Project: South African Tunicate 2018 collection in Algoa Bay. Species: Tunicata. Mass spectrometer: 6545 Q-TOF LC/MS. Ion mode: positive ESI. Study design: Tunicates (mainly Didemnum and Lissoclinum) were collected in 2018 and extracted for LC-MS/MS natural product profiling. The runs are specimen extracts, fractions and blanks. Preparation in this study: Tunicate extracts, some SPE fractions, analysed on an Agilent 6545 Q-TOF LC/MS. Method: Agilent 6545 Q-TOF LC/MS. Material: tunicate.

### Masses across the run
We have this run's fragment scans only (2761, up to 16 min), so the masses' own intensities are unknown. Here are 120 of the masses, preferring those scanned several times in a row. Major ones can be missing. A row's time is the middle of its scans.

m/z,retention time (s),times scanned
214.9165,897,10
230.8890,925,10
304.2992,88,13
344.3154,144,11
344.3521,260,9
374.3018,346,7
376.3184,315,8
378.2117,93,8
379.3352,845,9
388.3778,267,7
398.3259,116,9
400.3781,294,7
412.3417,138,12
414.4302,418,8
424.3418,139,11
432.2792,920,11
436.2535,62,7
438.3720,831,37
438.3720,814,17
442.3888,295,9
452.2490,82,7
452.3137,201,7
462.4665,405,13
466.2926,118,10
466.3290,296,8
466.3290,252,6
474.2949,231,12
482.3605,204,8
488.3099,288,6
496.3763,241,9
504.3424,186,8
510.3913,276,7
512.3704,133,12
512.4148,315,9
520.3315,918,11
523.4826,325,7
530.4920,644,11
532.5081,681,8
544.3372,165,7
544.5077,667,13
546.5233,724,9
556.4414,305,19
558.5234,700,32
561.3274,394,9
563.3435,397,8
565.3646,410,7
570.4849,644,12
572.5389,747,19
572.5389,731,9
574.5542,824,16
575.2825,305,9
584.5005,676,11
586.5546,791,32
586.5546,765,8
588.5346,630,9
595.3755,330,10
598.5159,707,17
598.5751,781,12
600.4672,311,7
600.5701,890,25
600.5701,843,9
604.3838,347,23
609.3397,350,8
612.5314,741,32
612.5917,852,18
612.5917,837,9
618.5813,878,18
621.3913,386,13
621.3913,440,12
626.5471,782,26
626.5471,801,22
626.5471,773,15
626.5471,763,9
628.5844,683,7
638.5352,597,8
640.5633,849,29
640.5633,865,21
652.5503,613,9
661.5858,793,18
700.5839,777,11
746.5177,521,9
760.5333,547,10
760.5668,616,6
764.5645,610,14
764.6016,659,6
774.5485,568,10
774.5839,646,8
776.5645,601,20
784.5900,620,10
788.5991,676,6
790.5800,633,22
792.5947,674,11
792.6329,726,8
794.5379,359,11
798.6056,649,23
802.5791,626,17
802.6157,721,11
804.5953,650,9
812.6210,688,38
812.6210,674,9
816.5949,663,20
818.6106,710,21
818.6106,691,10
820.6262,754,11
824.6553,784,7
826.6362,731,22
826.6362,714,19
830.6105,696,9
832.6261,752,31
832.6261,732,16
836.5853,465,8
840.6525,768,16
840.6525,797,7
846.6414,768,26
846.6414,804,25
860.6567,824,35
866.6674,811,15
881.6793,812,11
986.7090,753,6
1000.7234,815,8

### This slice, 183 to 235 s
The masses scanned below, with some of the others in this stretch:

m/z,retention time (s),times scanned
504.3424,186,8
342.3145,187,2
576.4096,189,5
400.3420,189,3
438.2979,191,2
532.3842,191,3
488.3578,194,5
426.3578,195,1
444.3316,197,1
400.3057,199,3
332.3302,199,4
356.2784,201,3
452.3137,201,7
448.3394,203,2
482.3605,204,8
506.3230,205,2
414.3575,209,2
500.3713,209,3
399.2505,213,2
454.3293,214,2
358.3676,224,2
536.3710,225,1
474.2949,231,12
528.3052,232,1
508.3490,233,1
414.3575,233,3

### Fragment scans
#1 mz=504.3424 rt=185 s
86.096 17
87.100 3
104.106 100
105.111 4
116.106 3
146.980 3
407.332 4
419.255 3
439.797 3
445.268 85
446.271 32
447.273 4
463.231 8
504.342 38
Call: Tentatively the lipid LPC O-16:0 (C24H52NO6P, [M+Na]+).
Peak assignments:
  504.342: C24H52NNaO6P+ precursor
  445.268: C21H43NaO6P+ loss of C3H9N
  104.106: C5H14NO+
  86.096: C5H12N+

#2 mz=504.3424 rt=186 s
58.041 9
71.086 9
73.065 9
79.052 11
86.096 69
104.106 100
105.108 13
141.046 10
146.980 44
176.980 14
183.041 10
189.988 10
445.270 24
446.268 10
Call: Tentatively the lipid LPC O-16:0 (C24H52NO6P, [M+Na]+).
Peak assignments:
  104.106: C5H14NO+
  86.096: C5H12N+
  73.065: C4H9O+
  71.086: C5H11+

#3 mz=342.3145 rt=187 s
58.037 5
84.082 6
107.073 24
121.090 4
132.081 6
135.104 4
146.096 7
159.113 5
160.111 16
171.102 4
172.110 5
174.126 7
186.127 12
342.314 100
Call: Tentative formulas, best first: C24H40N+, score 0.32. Low-mass fragments fit 160.111 C11H14N+, 146.096 C10H12N+, 132.081 C9H10N+.

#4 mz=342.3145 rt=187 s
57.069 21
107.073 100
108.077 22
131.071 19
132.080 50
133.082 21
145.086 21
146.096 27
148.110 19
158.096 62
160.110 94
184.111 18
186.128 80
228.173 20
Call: Low-mass fragments fit 158.096 C11H12N+, 146.096 C10H12N+, 132.080 C9H10N+, 57.069 C4H9+.

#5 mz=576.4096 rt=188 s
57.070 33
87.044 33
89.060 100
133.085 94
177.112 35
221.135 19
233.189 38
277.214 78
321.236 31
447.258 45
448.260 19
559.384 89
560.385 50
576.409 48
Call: Tentatively Anapoe-X-114, CC(C)(C)CC(C)(C)c1ccc(OCCOCCOCCOCCOCCOCCOCCOCCO)cc1 (C30H54O9, [M+NH4]+).
Chance of each structure for C30H54O9 [M+NH4]+:
  Anapoe-X-114, CC(C)(C)CC(C)(C)c1ccc(OCCOCCOCCOCCOCCOCCOCCOCCO)cc1, p=50%
  CCCCCCCCc1ccc(OCCOCCOCCOCCOCCOCCOCCOCCO)cc1, p=11%
  not listed, p=39%
Peak assignments:
  576.409: C30H58NO9+ precursor
  559.384: C30H55O9+ loss of NH3
  447.258: C22H39O9+ loss of C8H19N
  277.214: C18H29O2+
  233.189: C16H25O+
  177.112: C8H17O4+
  133.085: C6H13O3+
  89.060: C4H9O2+
  87.044: C4H7O2+
  57.070: C4H9+

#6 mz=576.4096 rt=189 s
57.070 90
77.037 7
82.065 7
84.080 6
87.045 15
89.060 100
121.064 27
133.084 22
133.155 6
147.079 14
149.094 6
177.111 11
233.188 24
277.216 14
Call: Tentatively Anapoe-X-114, CC(C)(C)CC(C)(C)c1ccc(OCCOCCOCCOCCOCCOCCOCCOCCO)cc1 (C30H54O9, [M+NH4]+). Likely class: Benzene and substituted derivatives.
Chance of each structure for C30H54O9 [M+NH4]+:
  Anapoe-X-114, CC(C)(C)CC(C)(C)c1ccc(OCCOCCOCCOCCOCCOCCOCCOCCO)cc1, p=69%
  not listed, p=31%
Peak assignments:
  277.216: C18H29O2+
  233.188: C16H25O+
  177.111: C8H17O4+
  147.079: C10H11O+
  121.064: C8H9O+
  89.060: C4H9O2+
  87.045: C4H7O2+
  57.070: C4H9+

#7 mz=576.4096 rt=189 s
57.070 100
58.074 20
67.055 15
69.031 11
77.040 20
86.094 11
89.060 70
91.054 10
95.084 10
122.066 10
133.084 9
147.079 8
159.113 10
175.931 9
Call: Ion formula probably C30H58NO9+.
Chance of each structure for C30H54O9 [M+NH4]+:
  Anapoe-X-114, CC(C)(C)CC(C)(C)c1ccc(OCCOCCOCCOCCOCCOCCOCCOCCO)cc1, p=20%
  CCCCCCCCc1ccc(OCCOCCOCCOCCOCCOCCOCCOCCO)cc1, p=5%
  CCCCCCCCc1ccccc1OCCOCCOCCOCCOCCOCCOCCOCCO, p=4%
  CCCCCCCCCCc1ccc(OC(O)COCCOCCOCCOCCOCCOCCO)cc1, p=4%
  not listed, p=67%
Peak assignments:
  147.079: C10H11O+
  91.054: C7H7+
  89.060: C4H9O2+
  67.055: C5H7+
  57.070: C4H9+

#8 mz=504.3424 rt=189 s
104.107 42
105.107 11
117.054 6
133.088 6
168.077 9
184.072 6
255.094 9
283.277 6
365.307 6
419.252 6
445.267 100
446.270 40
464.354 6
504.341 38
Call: Tentatively the lipid LPC O-16:0 (C24H52NO6P, [M+Na]+). This scan alone may not settle the call.
Peak assignments:
  504.341: C24H52NNaO6P+ precursor
  445.267: C21H43NaO6P+ loss of C3H9N
  419.252: C19H41NaO6P+ loss of C5H11N
  117.054: C5H9O3+
  104.107: C5H14NO+

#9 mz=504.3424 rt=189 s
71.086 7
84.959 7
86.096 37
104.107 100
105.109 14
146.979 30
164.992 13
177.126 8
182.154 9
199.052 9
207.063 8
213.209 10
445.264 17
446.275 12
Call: Tentatively the lipid LPC O-16:0 (C24H52NO6P, [M+Na]+).
Peak assignments:
  182.154: C11H20NO+
  164.992: C2H7NaO5P+
  104.107: C5H14NO+
  86.096: C5H12N+
  71.086: C5H11+

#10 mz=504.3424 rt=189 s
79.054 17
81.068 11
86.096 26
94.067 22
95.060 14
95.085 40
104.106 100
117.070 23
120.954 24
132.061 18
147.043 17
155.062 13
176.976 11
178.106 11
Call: Tentatively the lipid LPC O-16:0 (C24H52NO6P, [M+Na]+). This scan alone may not settle the call.
Peak assignments:
  147.043: C9H7O2+
  117.070: C9H9+
  104.106: C5H14NO+
  95.085: C7H11+
  86.096: C5H12N+
  79.054: C6H7+

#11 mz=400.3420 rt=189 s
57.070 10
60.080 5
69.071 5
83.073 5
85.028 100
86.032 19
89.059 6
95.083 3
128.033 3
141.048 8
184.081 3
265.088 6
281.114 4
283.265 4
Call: Composition C23H46NO4+; not identified further. Likely class: Fatty Acyls. This scan alone may not settle the call.
Peak assignments:
  85.028: C4H5O2+
  69.071: C5H9+
  60.080: C3H10N+
  57.070: C4H9+

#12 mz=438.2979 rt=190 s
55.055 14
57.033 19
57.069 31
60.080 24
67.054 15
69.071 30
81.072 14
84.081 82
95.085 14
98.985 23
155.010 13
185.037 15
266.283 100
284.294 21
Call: Likely the lipid LPE O-16:1 (C21H44NO6P, [M+H]+).
Peak assignments:
  284.294: C18H38NO+ loss of C3H7O5P
  266.283: C18H36N+ loss of C3H9O6P
  155.010: C3H8O5P+
  95.085: C7H11+
  84.081: C5H10N+
  69.071: C5H9+
  67.054: C5H7+
  60.080: C3H10N+
  57.069: C4H9+
  57.033: C3H5O+
  55.055: C4H7+

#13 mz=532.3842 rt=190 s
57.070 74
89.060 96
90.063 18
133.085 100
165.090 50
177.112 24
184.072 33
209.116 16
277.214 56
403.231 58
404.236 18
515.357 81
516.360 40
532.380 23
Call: Losses from the precursor: NH3 to 515.357. Low-mass fragments fit 89.060 C4H9O2+, 57.070 C4H9+. Commonly read as 89.060 (polyethylene glycol unit), though other structures fit.

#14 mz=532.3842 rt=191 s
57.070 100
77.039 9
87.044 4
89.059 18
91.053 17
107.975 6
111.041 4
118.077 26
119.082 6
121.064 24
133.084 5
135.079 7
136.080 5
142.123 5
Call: Ion formula probably C28H54NO8+. This scan alone may not settle the call.
Peak assignments:
  121.064: C8H9O+
  118.077: C9H10+•
  87.044: C4H7O2+
  77.039: C6H5+
  57.070: C4H9+

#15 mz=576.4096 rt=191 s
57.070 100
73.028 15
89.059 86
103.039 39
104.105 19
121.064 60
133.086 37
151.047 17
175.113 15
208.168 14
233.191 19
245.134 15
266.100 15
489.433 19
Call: Ion formula probably C30H58NO9+.
Chance of each structure for C30H54O9 [M+NH4]+:
  Anapoe-X-114, CC(C)(C)CC(C)(C)c1ccc(OCCOCCOCCOCCOCCOCCOCCOCCO)cc1, p=16%
  CCCCCCCCc1ccc(OCCOCCOCCOCCOCCOCCOCCOCCO)cc1, p=5%
  CC(C)CCCCCOCCOCCOCCOCCOCCOCCOCCOCCOc1ccccc1, p=3%
  not listed, p=76%
Peak assignments:
  266.100: C13H16NO5+
  208.168: C13H22NO+
  121.064: C8H9O+
  103.039: C4H7O3+
  89.059: C4H9O2+
  73.028: C3H5O2+
  57.070: C4H9+

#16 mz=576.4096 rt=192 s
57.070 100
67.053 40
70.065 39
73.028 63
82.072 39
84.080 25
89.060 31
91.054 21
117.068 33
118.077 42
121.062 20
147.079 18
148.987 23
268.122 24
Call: Composition C30H58NO9+; not identified further. This scan alone may not settle the call.
Peak assignments:
  147.079: C10H11O+
  118.077: C9H10+•
  117.068: C9H9+
  91.054: C7H7+
  89.060: C4H9O2+
  73.028: C3H5O2+
  57.070: C4H9+

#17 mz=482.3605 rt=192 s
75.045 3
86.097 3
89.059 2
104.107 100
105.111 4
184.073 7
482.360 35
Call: Likely the lipid LPC O-16:0 (C24H52NO6P, [M+H]+).
Peak assignments:
  482.360: C24H53NO6P+ precursor
  184.073: C5H15NO4P+
  104.107: C5H14NO+

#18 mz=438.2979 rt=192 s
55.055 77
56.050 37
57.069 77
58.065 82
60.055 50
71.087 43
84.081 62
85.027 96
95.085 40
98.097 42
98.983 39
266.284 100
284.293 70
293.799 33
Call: Likely the lipid LPE O-16:1 (C21H44NO6P, [M+H]+). This scan alone may not settle the call.
Peak assignments:
  284.293: C18H38NO+ loss of C3H7O5P
  266.284: C18H36N+ loss of C3H9O6P
  98.983: H4O4P+
  95.085: C7H11+
  85.027: C4H5O2+
  84.081: C5H10N+
  58.065: C3H8N+
  57.069: C4H9+
  55.055: C4H7+

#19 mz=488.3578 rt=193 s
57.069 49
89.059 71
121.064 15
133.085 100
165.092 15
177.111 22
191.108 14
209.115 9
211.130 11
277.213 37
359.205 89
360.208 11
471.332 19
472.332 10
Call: [M+NH4]+ of C26H46O7, probably CC(C)(C)CC(C)(C)c1ccc(OCCOCCOCCOCCOCCOCCO)cc1.
Chance of each structure for C26H46O7 [M+NH4]+:
  CC(C)(C)CC(C)(C)c1ccc(OCCOCCOCCOCCOCCOCCO)cc1, p=75%
  not listed, p=25%
Peak assignments:
  471.332: C26H47O7+ loss of NH3
  359.205: C18H31O7+ (piece *c1ccc(OCCOCCOCCOCCOCCOCCO)cc1)
  209.115: C12H17O3+
  121.064: C8H9O+
  57.069: C4H9+ (piece *C(C)(C)C)

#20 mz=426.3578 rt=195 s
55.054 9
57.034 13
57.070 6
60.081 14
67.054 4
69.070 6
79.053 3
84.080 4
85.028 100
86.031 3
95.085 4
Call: Composition C25H48NO4+; not identified further. Likely class: Fatty Acyls.
Peak assignments:
  85.028: C4H5O2+
  84.080: C5H10N+
  69.070: C5H9+
  67.054: C5H7+
  60.081: C3H10N+
  57.070: C4H9+
  57.034: C3H5O+
  55.054: C4H7+

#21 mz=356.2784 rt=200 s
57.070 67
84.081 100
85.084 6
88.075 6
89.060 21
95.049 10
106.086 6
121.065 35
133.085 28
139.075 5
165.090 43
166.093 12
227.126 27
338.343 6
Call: Composition C20H38NO4+; not identified further. Likely class: Benzene and substituted derivatives.
Peak assignments:
  227.126: C12H19O4+ loss of C8H19N
  165.090: C10H13O2+
  139.075: C8H11O2+
  121.065: C8H9O+
  95.049: C6H7O+
  57.070: C4H9+

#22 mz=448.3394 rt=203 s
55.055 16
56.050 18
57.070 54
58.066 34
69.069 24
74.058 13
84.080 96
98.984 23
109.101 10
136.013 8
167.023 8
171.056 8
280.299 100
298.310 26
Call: Tentatively the lipid CAR 18:1 (C25H47NO4, [M+Na]+). This scan alone may not settle the call.
Peak assignments:
  298.310: C19H40NO+ loss of C6H7NaO3
  280.299: C19H38N+ loss of C6H9NaO4
  109.101: C8H13+
  84.080: C5H10N+
  69.069: C5H9+
  58.066: C3H8N+
  57.070: C4H9+
  56.050: C3H6N+
  55.055: C4H7+

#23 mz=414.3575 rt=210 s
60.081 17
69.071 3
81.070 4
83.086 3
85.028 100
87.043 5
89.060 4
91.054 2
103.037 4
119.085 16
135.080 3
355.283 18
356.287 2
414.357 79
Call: Lipid: CAR 17:0 (C24H47NO4, [M+H]+). Branching and the place of the chain on the backbone are not determined.
Peak assignments:
  414.357: C24H48NO4+ precursor
  355.283: C21H39O4+ loss of C3H9N
  119.085: C9H11+
  87.043: C4H7O2+
  85.028: C4H5O2+
  81.070: C6H9+
  60.081: C3H10N+

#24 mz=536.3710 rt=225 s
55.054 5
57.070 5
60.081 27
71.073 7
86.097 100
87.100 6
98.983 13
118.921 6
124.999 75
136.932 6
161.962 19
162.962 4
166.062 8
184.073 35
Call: [M+H]+ of LPC 19:1, C27H54NO7P (rule-based lipid annotation).
Peak assignments:
  184.073: C5H15NO4P+
  166.062: C5H13NO3P+
  124.999: C2H6O4P+
  98.983: H4O4P+
  86.097: C5H12N+
  60.081: C3H10N+
  57.070: C4H9+
  55.054: C4H7+

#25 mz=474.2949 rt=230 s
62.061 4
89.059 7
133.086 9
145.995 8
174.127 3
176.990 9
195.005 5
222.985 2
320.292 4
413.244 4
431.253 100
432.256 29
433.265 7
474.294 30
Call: Tentatively the lipid LPE O-17:1 (C22H46NO6P, [M+Na]+).
Peak assignments:
  474.294: C22H46NNaO6P+ precursor
  433.265: C20H43NaO6P+ loss of C2H3N
  431.253: C20H41NaO6P+ loss of C2H5N

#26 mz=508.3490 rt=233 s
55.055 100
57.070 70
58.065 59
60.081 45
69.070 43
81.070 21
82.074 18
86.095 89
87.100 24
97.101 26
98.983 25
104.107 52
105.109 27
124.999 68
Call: Tentative formulas, best first: C25H50NO9+, score 0.36. Low-mass fragments fit 104.107 C5H14NO+, 97.101 C7H13+, 86.095 C5H12N+, 81.070 C6H9+, 69.070 C5H9+, 60.081 C3H10N+, 58.065 C3H8N+, 57.070 C4H9+, 55.055 C4H7+. Commonly read as 104.107 (choline), though other structures fit.

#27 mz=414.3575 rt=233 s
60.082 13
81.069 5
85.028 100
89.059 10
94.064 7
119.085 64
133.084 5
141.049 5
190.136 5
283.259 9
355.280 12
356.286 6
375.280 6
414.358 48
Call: Composition C24H48NO4+; not identified further. Likely class: Fatty Acyls. This scan alone may not settle the call.
Peak assignments:
  414.358: C24H48NO4+ precursor
  119.085: C9H11+
  85.028: C4H5O2+
  81.069: C6H9+

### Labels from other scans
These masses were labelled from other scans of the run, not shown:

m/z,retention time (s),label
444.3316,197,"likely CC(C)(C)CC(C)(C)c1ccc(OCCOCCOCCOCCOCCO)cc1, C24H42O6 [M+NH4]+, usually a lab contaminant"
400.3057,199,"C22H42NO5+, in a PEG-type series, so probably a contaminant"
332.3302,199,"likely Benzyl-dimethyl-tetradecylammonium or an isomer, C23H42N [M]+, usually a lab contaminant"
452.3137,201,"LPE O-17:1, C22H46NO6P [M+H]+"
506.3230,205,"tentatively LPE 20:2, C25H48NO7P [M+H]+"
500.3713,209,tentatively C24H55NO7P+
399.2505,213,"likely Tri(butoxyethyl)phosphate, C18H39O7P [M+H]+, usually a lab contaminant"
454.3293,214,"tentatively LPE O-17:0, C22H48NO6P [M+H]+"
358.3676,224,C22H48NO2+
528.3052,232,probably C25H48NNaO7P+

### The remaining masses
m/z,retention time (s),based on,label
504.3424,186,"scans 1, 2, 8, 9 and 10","tentatively LPC O-16:0, C24H52NO6P [M+Na]+"
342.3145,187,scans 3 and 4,unknown
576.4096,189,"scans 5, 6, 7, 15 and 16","tentatively Anapoe-X-114, C30H54O9 [M+NH4]+, usually a lab contaminant"
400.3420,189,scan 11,probably C23H46NO4+
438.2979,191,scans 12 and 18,"likely LPE O-16:1, C21H44NO6P [M+H]+"
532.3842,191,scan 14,"tentatively C28H54NO8+, in a PEG-type series, so probably a contaminant"
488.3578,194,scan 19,"likely CC(C)(C)CC(C)(C)c1ccc(OCCOCCOCCOCCOCCOCCO)cc1, C26H46O7 [M+NH4]+, usually a lab contaminant"
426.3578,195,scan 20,C25H48NO4+
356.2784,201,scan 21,"C20H38NO4+, in a PEG-type series, so probably a contaminant"
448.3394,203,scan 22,"tentatively CAR 18:1, C25H47NO4 [M+Na]+"
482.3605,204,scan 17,"likely LPC O-16:0, C24H52NO6P [M+H]+"
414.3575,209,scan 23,"CAR 17:0, C24H47NO4 [M+H]+"
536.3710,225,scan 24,"LPC 19:1, C27H54NO7P [M+H]+"
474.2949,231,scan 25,"tentatively LPE O-17:1, C22H46NO6P [M+Na]+"
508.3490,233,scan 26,unknown
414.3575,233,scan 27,probably C24H48NO4+